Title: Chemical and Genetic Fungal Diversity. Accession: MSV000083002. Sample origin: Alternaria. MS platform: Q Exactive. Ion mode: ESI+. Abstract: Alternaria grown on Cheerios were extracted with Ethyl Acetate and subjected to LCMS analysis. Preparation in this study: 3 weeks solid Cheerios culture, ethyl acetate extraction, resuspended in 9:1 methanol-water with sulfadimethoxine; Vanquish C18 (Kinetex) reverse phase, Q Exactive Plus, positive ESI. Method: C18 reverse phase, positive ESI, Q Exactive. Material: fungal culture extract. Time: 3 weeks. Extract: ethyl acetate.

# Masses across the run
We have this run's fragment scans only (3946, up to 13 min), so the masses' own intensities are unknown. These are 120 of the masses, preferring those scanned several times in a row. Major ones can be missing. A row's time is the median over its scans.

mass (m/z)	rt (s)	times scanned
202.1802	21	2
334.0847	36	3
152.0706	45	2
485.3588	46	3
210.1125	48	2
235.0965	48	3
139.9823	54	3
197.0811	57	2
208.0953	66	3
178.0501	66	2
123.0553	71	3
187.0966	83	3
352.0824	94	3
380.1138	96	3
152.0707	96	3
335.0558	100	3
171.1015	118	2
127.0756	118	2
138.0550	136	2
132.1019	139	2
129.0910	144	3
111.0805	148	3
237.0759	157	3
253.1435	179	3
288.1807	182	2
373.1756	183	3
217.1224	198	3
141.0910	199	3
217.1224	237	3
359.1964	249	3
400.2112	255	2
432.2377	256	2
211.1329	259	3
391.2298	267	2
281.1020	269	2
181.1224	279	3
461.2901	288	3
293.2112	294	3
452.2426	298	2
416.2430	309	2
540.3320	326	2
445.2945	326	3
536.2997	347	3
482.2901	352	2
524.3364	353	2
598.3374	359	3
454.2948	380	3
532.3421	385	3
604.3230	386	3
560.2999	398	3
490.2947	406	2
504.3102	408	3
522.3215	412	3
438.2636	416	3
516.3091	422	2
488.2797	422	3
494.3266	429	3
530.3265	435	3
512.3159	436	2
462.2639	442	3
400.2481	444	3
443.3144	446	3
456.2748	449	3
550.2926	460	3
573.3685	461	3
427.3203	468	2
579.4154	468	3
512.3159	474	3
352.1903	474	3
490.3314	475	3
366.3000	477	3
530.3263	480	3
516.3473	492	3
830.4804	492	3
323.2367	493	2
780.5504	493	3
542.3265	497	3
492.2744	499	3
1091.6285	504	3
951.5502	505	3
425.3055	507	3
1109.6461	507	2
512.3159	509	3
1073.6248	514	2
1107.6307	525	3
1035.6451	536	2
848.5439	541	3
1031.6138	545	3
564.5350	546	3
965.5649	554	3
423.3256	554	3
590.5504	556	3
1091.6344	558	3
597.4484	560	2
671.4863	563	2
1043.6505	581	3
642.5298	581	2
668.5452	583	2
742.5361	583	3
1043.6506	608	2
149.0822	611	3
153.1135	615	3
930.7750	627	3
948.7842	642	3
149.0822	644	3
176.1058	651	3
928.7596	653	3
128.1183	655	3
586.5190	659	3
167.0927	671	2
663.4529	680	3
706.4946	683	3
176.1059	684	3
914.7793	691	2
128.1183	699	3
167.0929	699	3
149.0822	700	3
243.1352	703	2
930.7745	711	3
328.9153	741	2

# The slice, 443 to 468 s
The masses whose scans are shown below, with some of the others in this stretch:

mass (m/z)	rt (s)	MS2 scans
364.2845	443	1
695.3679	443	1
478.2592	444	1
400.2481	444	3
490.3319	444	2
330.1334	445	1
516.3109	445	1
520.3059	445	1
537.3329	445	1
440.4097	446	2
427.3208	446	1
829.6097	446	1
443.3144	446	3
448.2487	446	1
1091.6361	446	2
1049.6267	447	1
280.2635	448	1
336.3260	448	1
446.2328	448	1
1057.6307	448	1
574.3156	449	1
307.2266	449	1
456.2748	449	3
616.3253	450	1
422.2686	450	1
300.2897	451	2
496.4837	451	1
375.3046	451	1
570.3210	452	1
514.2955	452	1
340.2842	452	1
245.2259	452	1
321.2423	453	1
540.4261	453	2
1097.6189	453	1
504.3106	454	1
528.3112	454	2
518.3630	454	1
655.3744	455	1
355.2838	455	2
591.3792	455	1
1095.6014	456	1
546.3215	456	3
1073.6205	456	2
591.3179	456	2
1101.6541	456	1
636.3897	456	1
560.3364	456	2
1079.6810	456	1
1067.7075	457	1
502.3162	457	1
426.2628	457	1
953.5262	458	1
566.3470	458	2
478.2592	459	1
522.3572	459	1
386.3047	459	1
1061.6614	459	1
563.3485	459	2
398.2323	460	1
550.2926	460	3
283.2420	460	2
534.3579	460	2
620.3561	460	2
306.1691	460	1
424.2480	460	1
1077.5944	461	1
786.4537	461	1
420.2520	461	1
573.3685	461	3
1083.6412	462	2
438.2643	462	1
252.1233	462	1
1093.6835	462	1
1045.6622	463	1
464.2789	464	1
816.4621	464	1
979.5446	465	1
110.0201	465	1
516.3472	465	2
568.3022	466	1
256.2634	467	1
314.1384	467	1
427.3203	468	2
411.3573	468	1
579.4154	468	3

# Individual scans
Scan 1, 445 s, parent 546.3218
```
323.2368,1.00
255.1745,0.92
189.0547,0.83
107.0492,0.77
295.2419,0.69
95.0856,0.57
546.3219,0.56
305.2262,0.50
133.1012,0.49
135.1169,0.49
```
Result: Tentative composition C34H44NO5+. Confidence 0.81.
Peak assignments: 95.0856 C7H11+ | 107.0492 C7H7O+ | 189.0547 C11H9O3+ | 255.1745 C18H23O+ | 295.2419 C22H31+ | 305.2262 C23H29+ | 323.2368 C23H31O+ | 546.3219 C34H44NO5+ precursor

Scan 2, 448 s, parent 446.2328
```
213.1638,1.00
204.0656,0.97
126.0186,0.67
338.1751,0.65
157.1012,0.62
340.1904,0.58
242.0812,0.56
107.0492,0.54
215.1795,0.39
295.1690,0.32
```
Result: C28H32NO4+; most likely C28H31NO4 as [M+H]+. No structure assigned. Confidence 0.85.
Candidates for C28H31NO4 [M+H]+, with the chance of each: Hirsutellone A, C=CC1C=CC2C3CC(C)CCC3C3Oc4ccc(cc4)CC4C(=O)NC(=O)C4C(=O)C1C23 0.23 | C=CC1C=CC2C3CC(C)CCC3C3Oc4ccc(cc4)CC4(O)C=C(C(=O)N4)C(=O)C1C23 0.09 | something else 0.68
Peak assignments: 107.0492 C7H7O+ | 126.0186 C5H4NO3+ | 157.1012 C12H13+ | 204.0656 C11H10NO3+ | 213.1638 C16H21+ | 215.1795 C16H23+ | 242.0812 C14H12NO3+ | 295.1690 C20H23O2+ (C8H9NO2 lost) | 338.1751 C21H24NO3+ (C7H8O lost) | 340.1904 C21H26NO3+ (C7H6O lost)

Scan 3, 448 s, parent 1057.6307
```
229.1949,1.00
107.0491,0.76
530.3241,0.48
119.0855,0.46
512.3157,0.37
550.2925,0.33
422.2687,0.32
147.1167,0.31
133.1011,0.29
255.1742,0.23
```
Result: Fragments with one fitting formula: 119.0855 C9H11+, 107.0491 C7H7O+.

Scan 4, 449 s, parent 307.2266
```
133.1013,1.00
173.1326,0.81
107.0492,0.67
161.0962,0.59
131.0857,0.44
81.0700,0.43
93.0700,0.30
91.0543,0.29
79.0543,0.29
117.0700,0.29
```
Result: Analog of Androsterone (CC12CCC3C(CCC4CC(O)CCC43C)C1CCC2=O); mass difference +15.9949, +O. Ion C19H31O3+, neutral C19H30O3. The link is tentative.
Peak assignments: 79.0543 C6H7+ | 81.0700 C6H9+ | 91.0543 C7H7+ | 93.0700 C7H9+ | 107.0492 C7H7O+ | 117.0700 C9H9+ (C10H22O3 lost) | 131.0857 C10H11+ (C9H20O3 lost) | 161.0962 C11H13O+ (C8H18O2 lost) | 173.1326 C13H17+ (C6H14O3 lost)

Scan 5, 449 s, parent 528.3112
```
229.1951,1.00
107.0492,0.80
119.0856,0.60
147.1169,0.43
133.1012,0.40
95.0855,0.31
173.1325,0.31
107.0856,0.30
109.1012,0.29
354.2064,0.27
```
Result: Tentative composition C34H42NO4+. Confidence 0.77.
Candidates for C34H41NO4 [M+H]+, with the chance of each: C=CC(C)=CC1(C)C=C(C)C2C3CC(C)CC(C)C3C3Oc4ccc(cc4)CC4C(=O)NC(=O)C4C(=O)C1C32 0.15 | C=CC(C)=CC1(C)C=C(C)C2C3CC(C)CC(C)C3C3Oc4ccc(cc4)CC4(O)C=C(C(=O)N4)C(=O)C1C32 0.10 | Phomapyrrolidone B, CC1=CC2(C)C(=C(C)C3C4CC(C)CC(C)C4C4Oc5ccc(cc5)CC5C(O)=NC(=O)C5C(=O)C2C43)C1C 0.08 | CC1=CC2(C)C(=C(C)C3C4CC(C)CC(C)C4C4Oc5ccc(cc5)CC5(O)C=C(C(=O)C2C43)C(O)=N5)C1C 0.03 | something else 0.64
Peak assignments: 95.0855 C7H11+ | 107.0492 C7H7O+ | 107.0856 C8H11+ | 109.1012 C8H13+ | 119.0856 C9H11+ | 173.1325 C13H17+ | 229.1951 C17H25+ | 354.2064 C22H28NO3+ (C12H14O lost)

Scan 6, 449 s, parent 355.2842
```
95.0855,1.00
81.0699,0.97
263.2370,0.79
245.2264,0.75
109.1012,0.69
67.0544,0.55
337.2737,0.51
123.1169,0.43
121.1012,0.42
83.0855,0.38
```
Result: C21H39O4+; most likely C21H38O4 as [M+H]+. No structure assigned. Confidence 0.97.
Peak assignments: 67.0544 C5H7+ | 81.0699 C6H9+ | 83.0855 C6H11+ | 95.0855 C7H11+ | 109.1012 C8H13+ | 123.1169 C9H15+ | 245.2264 C18H29+ | 263.2370 C18H31O+ (C3H8O3 lost) | 337.2737 C21H37O3+ (H2O lost)

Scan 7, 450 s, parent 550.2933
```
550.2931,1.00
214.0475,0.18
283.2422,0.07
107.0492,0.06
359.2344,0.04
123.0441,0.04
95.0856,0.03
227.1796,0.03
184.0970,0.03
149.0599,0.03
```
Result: Tentative composition C34H41NNaO4+. This ion alone may not settle the call. Confidence 0.75.
Peak assignments: 95.0856 C7H11+ | 107.0492 C7H7O+ | 123.0441 C7H7O2+ | 149.0599 C9H9O2+ | 184.0970 C9H14NO3+ | 214.0475 C10H9NNaO3+ | 227.1796 C17H23+ | 283.2422 C21H31+ | 359.2344 C24H32NaO+ (C10H9NO3 lost) | 550.2931 C34H41NNaO4+ precursor

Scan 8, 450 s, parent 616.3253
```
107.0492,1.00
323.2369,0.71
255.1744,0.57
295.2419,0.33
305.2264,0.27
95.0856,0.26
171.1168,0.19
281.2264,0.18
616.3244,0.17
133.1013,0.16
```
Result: Fragments with one fitting formula: 171.1168 C13H15+, 107.0492 C7H7O+, 95.0856 C7H11+. Tentative formulas, best first: C37H46NO7+ 0.34.

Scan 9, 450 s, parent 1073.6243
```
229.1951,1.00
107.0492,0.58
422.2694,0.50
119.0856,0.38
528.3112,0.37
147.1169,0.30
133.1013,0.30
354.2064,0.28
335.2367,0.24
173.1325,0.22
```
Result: Fragments with one fitting formula: 173.1325 C13H17+, 119.0856 C9H11+, 107.0492 C7H7O+.

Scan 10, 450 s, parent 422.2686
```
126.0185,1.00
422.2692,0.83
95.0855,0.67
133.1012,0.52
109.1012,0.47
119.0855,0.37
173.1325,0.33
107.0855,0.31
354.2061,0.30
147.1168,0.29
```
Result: Composition C27H36NO3+; not identified further. Confidence 0.95.
Peak assignments: 95.0855 C7H11+ | 107.0855 C8H11+ | 109.1012 C8H13+ | 119.0855 C9H11+ | 126.0185 C5H4NO3+ | 173.1325 C13H17+ | 354.2061 C22H28NO3+ (C5H8 lost) | 422.2692 C27H36NO3+ precursor

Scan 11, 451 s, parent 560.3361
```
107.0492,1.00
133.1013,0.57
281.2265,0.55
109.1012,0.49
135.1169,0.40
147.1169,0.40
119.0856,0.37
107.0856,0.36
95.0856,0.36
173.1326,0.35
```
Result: Fragments with one fitting formula: 173.1326 C13H17+, 119.0856 C9H11+, 109.1012 C8H13+, 107.0856 C8H11+, 107.0492 C7H7O+, 95.0856 C7H11+. Tentative formulas, best first: C35H46NO5+ 0.48.

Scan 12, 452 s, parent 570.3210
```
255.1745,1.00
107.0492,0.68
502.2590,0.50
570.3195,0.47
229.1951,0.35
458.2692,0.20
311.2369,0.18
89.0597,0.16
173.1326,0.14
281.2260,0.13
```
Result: Neutral losses: C5H8 to 502.2590. Fragments with one fitting formula: 173.1326 C13H17+, 107.0492 C7H7O+, 89.0597 C4H9O2+. Commonly read as 89.0597 (polyethylene glycol unit), though other structures fit.

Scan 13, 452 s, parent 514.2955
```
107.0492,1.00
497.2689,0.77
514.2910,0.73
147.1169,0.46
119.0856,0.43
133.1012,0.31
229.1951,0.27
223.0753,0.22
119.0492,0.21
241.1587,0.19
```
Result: Neutral losses: NH3 to 497.2689. Tentative formulas, best first: C33H40NO4+ 0.82; C25H44N3O6S+ 0.13. Under C33H40NO4+: peaks explained: 497.2689 C33H37O4+, 241.1587 C17H21O+, 229.1951 C17H25+, 223.0753 C15H11O2+, 119.0856 C9H11+, 119.0492 C8H7O+, 107.0492 C7H7O+.

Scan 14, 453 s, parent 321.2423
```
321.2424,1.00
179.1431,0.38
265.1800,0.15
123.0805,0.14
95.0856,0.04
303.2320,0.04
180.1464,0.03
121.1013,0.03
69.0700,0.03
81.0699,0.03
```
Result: A weak lead: FA 20:4;O, C20H32O3, [M+H]+. Confidence 0.53.
Peak assignments: 69.0700 C5H9+ | 81.0699 C6H9+ | 95.0856 C7H11+ | 123.0805 C8H11O+ (C12H22O2 lost) | 179.1431 C12H19O+ (C8H14O2 lost) | 265.1800 C16H25O3+ (C4H8 lost) | 303.2320 C20H31O2+ (H2O lost) | 321.2424 C20H33O3+ precursor

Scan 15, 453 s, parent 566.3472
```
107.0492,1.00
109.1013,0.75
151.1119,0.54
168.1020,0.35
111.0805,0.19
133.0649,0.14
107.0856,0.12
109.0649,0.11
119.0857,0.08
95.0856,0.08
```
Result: Tentative composition C34H48NO6+. Confidence 0.56.
Peak assignments: 95.0856 C7H11+ | 107.0492 C7H7O+ | 107.0856 C8H11+ | 109.0649 C7H9O+ | 109.1013 C8H13+ | 111.0805 C7H11O+ | 119.0857 C9H11+ | 133.0649 C9H9O+ | 151.1119 C10H15O+ | 168.1020 C9H14NO2+

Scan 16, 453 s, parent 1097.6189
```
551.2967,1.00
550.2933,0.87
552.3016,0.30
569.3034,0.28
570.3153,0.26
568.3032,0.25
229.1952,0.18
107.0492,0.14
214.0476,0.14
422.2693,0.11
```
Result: Fragments with one fitting formula: 107.0492 C7H7O+.

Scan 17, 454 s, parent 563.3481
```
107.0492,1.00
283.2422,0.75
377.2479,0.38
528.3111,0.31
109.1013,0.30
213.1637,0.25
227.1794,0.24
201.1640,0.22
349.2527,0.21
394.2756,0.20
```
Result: C34H47N2O5+; most likely C34H43NO5 as [M+NH4]+. No structure assigned. Confidence 0.80.
Peak assignments: 107.0492 C7H7O+ | 109.1013 C8H13+ | 201.1640 C15H21+ | 213.1637 C16H21+ | 227.1794 C17H23+ | 283.2422 C21H31+ | 349.2527 C25H33O+ | 377.2479 C26H33O2+ (C8H14N2O3 lost) | 528.3111 C34H42NO4+ (H2O + NH3 lost)

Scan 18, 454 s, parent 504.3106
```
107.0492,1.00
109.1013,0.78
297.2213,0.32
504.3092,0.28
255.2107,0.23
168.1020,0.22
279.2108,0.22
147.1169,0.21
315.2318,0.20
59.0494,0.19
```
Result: Composition C32H42NO4+; not identified further. A better scan would help confirm this. Confidence 0.93.
Peak assignments: 59.0494 C3H7O+ | 107.0492 C7H7O+ | 109.1013 C8H13+ | 168.1020 C9H14NO2+ | 255.2107 C19H27+ | 279.2108 C21H27+ | 297.2213 C21H29O+ | 315.2318 C21H31O2+ (C11H11NO2 lost) | 504.3092 C32H42NO4+ precursor

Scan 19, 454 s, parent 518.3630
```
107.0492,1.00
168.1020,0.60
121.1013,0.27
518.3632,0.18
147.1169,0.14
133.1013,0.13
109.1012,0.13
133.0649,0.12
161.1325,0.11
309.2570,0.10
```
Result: Tentative formulas, best first: C34H48NO3+ 0.83. Under C34H48NO3+: peaks explained: 309.2570 C23H33+, 168.1020 C9H14NO2+, 161.1325 C12H17+, 133.0649 C9H9O+, 109.1012 C8H13+, 107.0492 C7H7O+.

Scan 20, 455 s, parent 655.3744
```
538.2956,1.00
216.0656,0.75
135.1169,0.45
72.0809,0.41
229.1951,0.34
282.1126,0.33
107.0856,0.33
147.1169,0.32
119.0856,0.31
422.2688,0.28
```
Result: Fragments with one fitting formula: 119.0856 C9H11+, 107.0856 C8H11+, 72.0809 C4H10N+. Tentative formulas, best first: C40H51N2O6+ 0.24.

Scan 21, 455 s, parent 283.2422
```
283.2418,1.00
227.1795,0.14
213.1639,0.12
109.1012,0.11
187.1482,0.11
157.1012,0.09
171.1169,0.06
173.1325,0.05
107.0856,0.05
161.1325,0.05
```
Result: Tentative composition C21H31+. Confidence 0.77.
Peak assignments: 107.0856 C8H11+ (C13H20 lost) | 109.1012 C8H13+ (C13H18 lost) | 157.1012 C12H13+ (C9H18 lost) | 161.1325 C12H17+ (C9H14 lost) | 171.1169 C13H15+ (C8H16 lost) | 173.1325 C13H17+ (C8H14 lost) | 187.1482 C14H19+ (C7H12 lost) | 213.1639 C16H21+ (C5H10 lost) | 227.1795 C17H23+ (C4H8 lost) | 283.2418 C21H31+ precursor

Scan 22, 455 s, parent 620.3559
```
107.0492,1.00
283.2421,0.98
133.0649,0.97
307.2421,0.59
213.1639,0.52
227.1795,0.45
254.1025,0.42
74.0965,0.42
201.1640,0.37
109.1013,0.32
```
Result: Fragments with one fitting formula: 109.1013 C8H13+, 107.0492 C7H7O+, 74.0965 C4H12N+.

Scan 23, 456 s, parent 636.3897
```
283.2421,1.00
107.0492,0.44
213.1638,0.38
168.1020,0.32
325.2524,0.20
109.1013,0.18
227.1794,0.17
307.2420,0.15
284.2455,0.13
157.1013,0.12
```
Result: Tentative formulas, best first: C38H54NO7+ 0.69. Under C38H54NO7+: peaks explained: 325.2524 C23H33O+, 307.2420 C23H31+, 283.2421 C21H31+, 227.1794 C17H23+, 213.1638 C16H21+, 168.1020 C9H14NO2+, 157.1013 C12H13+, 109.1013 C8H13+, 107.0492 C7H7O+.

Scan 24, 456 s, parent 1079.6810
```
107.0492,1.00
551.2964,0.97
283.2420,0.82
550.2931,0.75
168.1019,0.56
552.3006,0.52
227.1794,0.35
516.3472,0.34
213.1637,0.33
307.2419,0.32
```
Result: Fragments with one fitting formula: 107.0492 C7H7O+.

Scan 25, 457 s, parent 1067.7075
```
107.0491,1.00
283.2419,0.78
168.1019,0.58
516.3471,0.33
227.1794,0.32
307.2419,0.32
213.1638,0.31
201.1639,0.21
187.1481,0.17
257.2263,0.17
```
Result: Fragments with one fitting formula: 107.0491 C7H7O+.

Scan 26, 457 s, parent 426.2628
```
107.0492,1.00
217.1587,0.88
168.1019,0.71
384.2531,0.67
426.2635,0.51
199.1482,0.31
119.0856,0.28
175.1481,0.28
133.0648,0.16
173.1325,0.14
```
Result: Composition C26H36NO4+; not identified further. Confidence 0.99.
Peak assignments: 107.0492 C7H7O+ | 119.0856 C9H11+ | 133.0648 C9H9O+ | 168.1019 C9H14NO2+ | 173.1325 C13H17+ | 175.1481 C13H19+ | 199.1482 C15H19+ | 217.1587 C15H21O+ | 384.2531 C24H34NO3+ (C2H2O lost) | 426.2635 C26H36NO4+ precursor

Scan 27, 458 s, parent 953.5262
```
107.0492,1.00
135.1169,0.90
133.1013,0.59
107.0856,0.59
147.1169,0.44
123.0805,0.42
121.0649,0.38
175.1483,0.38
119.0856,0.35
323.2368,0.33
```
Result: Fragments with one fitting formula: 123.0805 C8H11O+, 121.0649 C8H9O+, 119.0856 C9H11+, 107.0856 C8H11+, 107.0492 C7H7O+.

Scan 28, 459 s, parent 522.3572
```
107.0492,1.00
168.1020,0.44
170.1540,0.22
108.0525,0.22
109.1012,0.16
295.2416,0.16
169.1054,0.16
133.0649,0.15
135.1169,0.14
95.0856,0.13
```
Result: Tentative composition C33H48NO4+. Confidence 0.61.
Peak assignments: 95.0856 C7H11+ | 107.0492 C7H7O+ | 109.1012 C8H13+ | 133.0649 C9H9O+ | 168.1020 C9H14NO2+ | 170.1540 C10H20NO+ | 295.2416 C22H31+

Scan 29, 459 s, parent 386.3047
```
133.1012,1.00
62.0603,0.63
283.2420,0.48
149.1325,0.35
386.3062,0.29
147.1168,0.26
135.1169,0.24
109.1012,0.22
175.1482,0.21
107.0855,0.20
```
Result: Level 3: NAE 23:6 | C25H39NO2 | [M+H]+.
Peak assignments: 62.0603 C2H8NO+ | 107.0855 C8H11+ | 109.1012 C8H13+ | 149.1325 C11H17+ | 175.1482 C13H19+ | 283.2420 C21H31+ (C4H9NO2 lost) | 386.3062 C25H40NO2+ precursor

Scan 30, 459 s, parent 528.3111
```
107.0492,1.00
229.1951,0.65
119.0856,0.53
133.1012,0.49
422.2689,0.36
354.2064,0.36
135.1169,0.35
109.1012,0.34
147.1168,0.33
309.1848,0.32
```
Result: Tentative composition C34H42NO4+. Confidence 0.77.
Candidates for C34H41NO4 [M+H]+, with the chance of each: C=CC(C)=CC1(C)C=C(C)C2C3CC(C)CC(C)C3C3Oc4ccc(cc4)CC4C(=O)NC(=O)C4C(=O)C1C32 0.14 | C=CC(C)=CC1(C)C=C(C)C2C3CC(C)CC(C)C3C3Oc4ccc(cc4)CC4(O)C=C(C(=O)N4)C(=O)C1C32 0.10 | Phomapyrrolidone B, CC1=CC2(C)C(=C(C)C3C4CC(C)CC(C)C4C4Oc5ccc(cc5)CC5C(O)=NC(=O)C5C(=O)C2C43)C1C 0.08 | CC1=CC2(C)C(=C(C)C3C4CC(C)CC(C)C4C4Oc5ccc(cc5)CC5(O)C=C(C(=O)C2C43)C(O)=N5)C1C 0.03 | something else 0.65
Peak assignments: 107.0492 C7H7O+ | 109.1012 C8H13+ | 119.0856 C9H11+ | 229.1951 C17H25+ | 309.1848 C21H25O2+ | 354.2064 C22H28NO3+ (C12H14O lost) | 422.2689 C27H36NO3+ (C7H6O lost)

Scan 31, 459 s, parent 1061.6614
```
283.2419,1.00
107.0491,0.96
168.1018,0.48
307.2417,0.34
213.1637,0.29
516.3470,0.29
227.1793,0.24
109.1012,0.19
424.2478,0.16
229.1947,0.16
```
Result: Fragments with one fitting formula: 109.1012 C8H13+, 107.0491 C7H7O+.

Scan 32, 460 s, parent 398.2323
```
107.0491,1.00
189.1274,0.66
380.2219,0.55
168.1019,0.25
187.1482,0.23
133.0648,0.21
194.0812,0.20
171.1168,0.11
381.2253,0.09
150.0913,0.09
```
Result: Composition C24H32NO4+; not identified further. Confidence 1.00.
Peak assignments: 107.0491 C7H7O+ | 133.0648 C9H9O+ | 150.0913 C9H12NO+ | 168.1019 C9H14NO2+ | 171.1168 C13H15+ | 187.1482 C14H19+ | 189.1274 C13H17O+ | 194.0812 C10H12NO3+ | 380.2219 C24H30NO3+ (H2O lost)

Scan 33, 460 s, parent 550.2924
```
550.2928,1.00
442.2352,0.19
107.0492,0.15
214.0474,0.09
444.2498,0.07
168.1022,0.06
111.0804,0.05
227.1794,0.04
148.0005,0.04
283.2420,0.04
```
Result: Tentative composition C34H41NNaO4+. This ion alone may not settle the call. Confidence 0.76.
Peak assignments: 107.0492 C7H7O+ | 111.0804 C7H11O+ | 148.0005 C5H3NNaO3+ | 168.1022 C9H14NO2+ | 214.0474 C10H9NNaO3+ | 227.1794 C17H23+ | 283.2420 C21H31+ | 442.2352 C27H33NNaO3+ (C7H8O lost) | 444.2498 C27H35NNaO3+ (C7H6O lost) | 550.2928 C34H41NNaO4+ precursor

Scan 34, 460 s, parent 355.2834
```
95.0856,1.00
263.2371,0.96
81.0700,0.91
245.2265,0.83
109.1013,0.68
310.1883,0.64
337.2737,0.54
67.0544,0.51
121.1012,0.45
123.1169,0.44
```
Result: C21H39O4+; most likely C21H38O4 as [M+H]+. No structure assigned. Confidence 0.95.
Peak assignments: 67.0544 C5H7+ | 81.0700 C6H9+ | 95.0856 C7H11+ | 109.1013 C8H13+ | 123.1169 C9H15+ | 245.2265 C18H29+ | 263.2371 C18H31O+ (C3H8O3 lost) | 337.2737 C21H37O3+ (H2O lost)

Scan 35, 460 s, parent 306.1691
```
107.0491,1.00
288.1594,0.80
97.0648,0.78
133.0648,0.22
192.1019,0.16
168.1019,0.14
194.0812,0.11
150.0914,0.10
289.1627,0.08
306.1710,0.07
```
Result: C17H24NO4+; most likely C17H23NO4 as [M+H]+. No structure assigned. Confidence 0.94.
Peak assignments: 97.0648 C6H9O+ | 107.0491 C7H7O+ (C10H17NO3 lost) | 133.0648 C9H9O+ (C8H15NO3 lost) | 150.0914 C9H12NO+ (C8H12O3 lost) | 168.1019 C9H14NO2+ (C8H10O2 lost) | 192.1019 C11H14NO2+ (C6H10O2 lost) | 194.0812 C10H12NO3+ (C7H12O lost) | 288.1594 C17H22NO3+ (H2O lost) | 306.1710 C17H24NO4+ precursor

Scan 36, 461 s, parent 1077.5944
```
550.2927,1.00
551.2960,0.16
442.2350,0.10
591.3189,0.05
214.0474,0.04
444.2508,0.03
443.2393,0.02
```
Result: Tentative composition C68H82N2NaO8+. This ion alone may not settle the call. Much of the strong signal is not assigned to this ion.

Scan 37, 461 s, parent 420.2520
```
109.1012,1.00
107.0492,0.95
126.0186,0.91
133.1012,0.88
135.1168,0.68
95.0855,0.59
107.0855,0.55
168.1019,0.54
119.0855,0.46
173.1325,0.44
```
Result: Tentative composition C27H34NO3+. This ion alone may not settle the call. Confidence 0.77.
Peak assignments: 95.0855 C7H11+ | 107.0492 C7H7O+ | 107.0855 C8H11+ | 109.1012 C8H13+ | 119.0855 C9H11+ | 126.0186 C5H4NO3+ | 168.1019 C9H14NO2+ | 173.1325 C13H17+

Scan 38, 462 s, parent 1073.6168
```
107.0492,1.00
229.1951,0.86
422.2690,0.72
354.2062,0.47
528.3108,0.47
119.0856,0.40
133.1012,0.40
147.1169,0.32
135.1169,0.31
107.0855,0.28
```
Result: Fragments with one fitting formula: 119.0856 C9H11+, 107.0855 C8H11+, 107.0492 C7H7O+.

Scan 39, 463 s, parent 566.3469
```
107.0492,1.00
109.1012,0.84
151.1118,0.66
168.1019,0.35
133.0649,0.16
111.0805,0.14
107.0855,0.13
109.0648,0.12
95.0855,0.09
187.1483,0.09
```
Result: Tentative composition C34H48NO6+. Confidence 0.56.
Peak assignments: 95.0855 C7H11+ | 107.0492 C7H7O+ | 107.0855 C8H11+ | 109.0648 C7H9O+ | 109.1012 C8H13+ | 111.0805 C7H11O+ | 133.0649 C9H9O+ | 151.1118 C10H15O+ | 168.1019 C9H14NO2+ | 187.1483 C14H19+

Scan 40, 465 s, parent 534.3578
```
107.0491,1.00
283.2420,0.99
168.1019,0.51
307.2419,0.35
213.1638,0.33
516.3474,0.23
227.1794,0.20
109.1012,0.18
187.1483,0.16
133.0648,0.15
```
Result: Formula only (level 4): ion C34H48NO4+; adduct uncertain.
Peak assignments: 107.0491 C7H7O+ | 109.1012 C8H13+ | 133.0648 C9H9O+ | 168.1019 C9H14NO2+ | 187.1483 C14H19+ | 213.1638 C16H21+ | 227.1794 C17H23+ | 283.2420 C21H31+ | 307.2419 C23H31+ | 516.3474 C34H46NO3+ (H2O lost)

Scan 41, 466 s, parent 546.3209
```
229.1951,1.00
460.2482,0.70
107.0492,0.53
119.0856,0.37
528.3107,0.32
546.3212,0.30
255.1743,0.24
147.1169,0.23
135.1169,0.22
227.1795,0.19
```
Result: Composition C34H44NO5+; not identified further. Confidence 0.98.
Peak assignments: 107.0492 C7H7O+ | 119.0856 C9H11+ | 227.1795 C17H23+ | 229.1951 C17H25+ | 255.1743 C18H23O+ | 460.2482 C29H34NO4+ (C5H10O lost) | 528.3107 C34H42NO4+ (H2O lost) | 546.3212 C34H44NO5+ precursor

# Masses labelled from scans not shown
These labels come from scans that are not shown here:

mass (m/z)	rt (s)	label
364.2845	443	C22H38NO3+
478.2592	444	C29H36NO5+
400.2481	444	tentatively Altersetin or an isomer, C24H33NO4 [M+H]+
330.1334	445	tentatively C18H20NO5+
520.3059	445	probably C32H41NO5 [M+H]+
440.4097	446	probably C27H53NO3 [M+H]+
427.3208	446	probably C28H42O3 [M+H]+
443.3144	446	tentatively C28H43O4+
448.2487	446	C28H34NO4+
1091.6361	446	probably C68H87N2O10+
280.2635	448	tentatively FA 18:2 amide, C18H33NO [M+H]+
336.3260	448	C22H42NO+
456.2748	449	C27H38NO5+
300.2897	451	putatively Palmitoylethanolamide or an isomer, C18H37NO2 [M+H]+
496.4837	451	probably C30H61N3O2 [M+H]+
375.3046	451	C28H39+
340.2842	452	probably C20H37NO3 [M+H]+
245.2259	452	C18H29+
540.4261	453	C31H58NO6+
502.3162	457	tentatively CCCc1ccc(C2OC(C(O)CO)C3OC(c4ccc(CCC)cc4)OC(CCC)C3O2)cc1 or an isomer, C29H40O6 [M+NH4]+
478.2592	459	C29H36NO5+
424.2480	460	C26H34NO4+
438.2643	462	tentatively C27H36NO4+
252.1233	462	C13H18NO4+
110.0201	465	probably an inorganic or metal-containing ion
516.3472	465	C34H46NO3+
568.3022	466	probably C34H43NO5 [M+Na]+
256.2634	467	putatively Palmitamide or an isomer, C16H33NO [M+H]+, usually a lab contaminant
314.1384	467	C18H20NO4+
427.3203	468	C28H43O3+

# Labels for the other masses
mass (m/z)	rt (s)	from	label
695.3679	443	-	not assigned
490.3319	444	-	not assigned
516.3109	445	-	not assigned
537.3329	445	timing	probably [M+NH4]+ of the molecule that gives 520.3059 (C32H41NO5)
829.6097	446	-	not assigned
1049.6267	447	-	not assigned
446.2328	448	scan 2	probably C28H31NO4 [M+H]+
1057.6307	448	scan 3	not assigned
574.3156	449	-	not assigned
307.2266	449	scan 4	C19H31O3+
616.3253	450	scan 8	not assigned
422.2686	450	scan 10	C27H36NO3+
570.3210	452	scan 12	not assigned
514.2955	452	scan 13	not assigned
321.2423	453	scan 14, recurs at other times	tentatively FA 20:4;O, C20H32O3 [M+H]+ (perhaps background, or a peak's tail)
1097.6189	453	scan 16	not assigned
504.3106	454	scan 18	probably C32H42NO4+
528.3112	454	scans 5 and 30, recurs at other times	tentatively C34H42NO4+ (perhaps background, or a peak's tail)
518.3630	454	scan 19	not assigned
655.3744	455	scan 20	not assigned
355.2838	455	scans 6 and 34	probably C21H38O4 [M+H]+
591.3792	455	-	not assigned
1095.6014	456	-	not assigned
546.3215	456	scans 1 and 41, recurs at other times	tentatively C34H44NO5+ (perhaps background, or a peak's tail)
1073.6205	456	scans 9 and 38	not assigned
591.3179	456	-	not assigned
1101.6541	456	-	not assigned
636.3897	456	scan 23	not assigned
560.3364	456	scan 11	not assigned
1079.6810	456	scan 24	not assigned
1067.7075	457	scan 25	not assigned
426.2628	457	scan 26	C26H36NO4+
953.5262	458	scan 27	not assigned
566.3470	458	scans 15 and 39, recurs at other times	tentatively C34H48NO6+ (perhaps background, or a peak's tail)
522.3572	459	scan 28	tentatively C33H48NO4+
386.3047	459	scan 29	NAE 23:6, C25H39NO2 [M+H]+
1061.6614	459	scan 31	not assigned
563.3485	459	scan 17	probably C34H43NO5 [M+NH4]+
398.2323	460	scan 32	C24H32NO4+
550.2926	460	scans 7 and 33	tentatively C34H41NNaO4+
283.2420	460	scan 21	tentatively C21H31+
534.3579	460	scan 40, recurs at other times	C34H48NO4+ (perhaps background, or a peak's tail)
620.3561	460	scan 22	not assigned
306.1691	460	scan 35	probably C17H23NO4 [M+H]+
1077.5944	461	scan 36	tentatively C68H82N2NaO8+ (the spectrum may be mixed)
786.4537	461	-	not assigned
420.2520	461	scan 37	tentatively C27H34NO3+
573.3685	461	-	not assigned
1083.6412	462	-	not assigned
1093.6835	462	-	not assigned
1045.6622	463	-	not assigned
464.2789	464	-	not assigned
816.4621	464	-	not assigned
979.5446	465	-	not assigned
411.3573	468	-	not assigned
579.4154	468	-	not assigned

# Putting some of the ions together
- At 445 s, 2 masses probably come from one molecule, C32H41NO5: 520.3059 [M+H]+ and 537.3329 [M+NH4]+.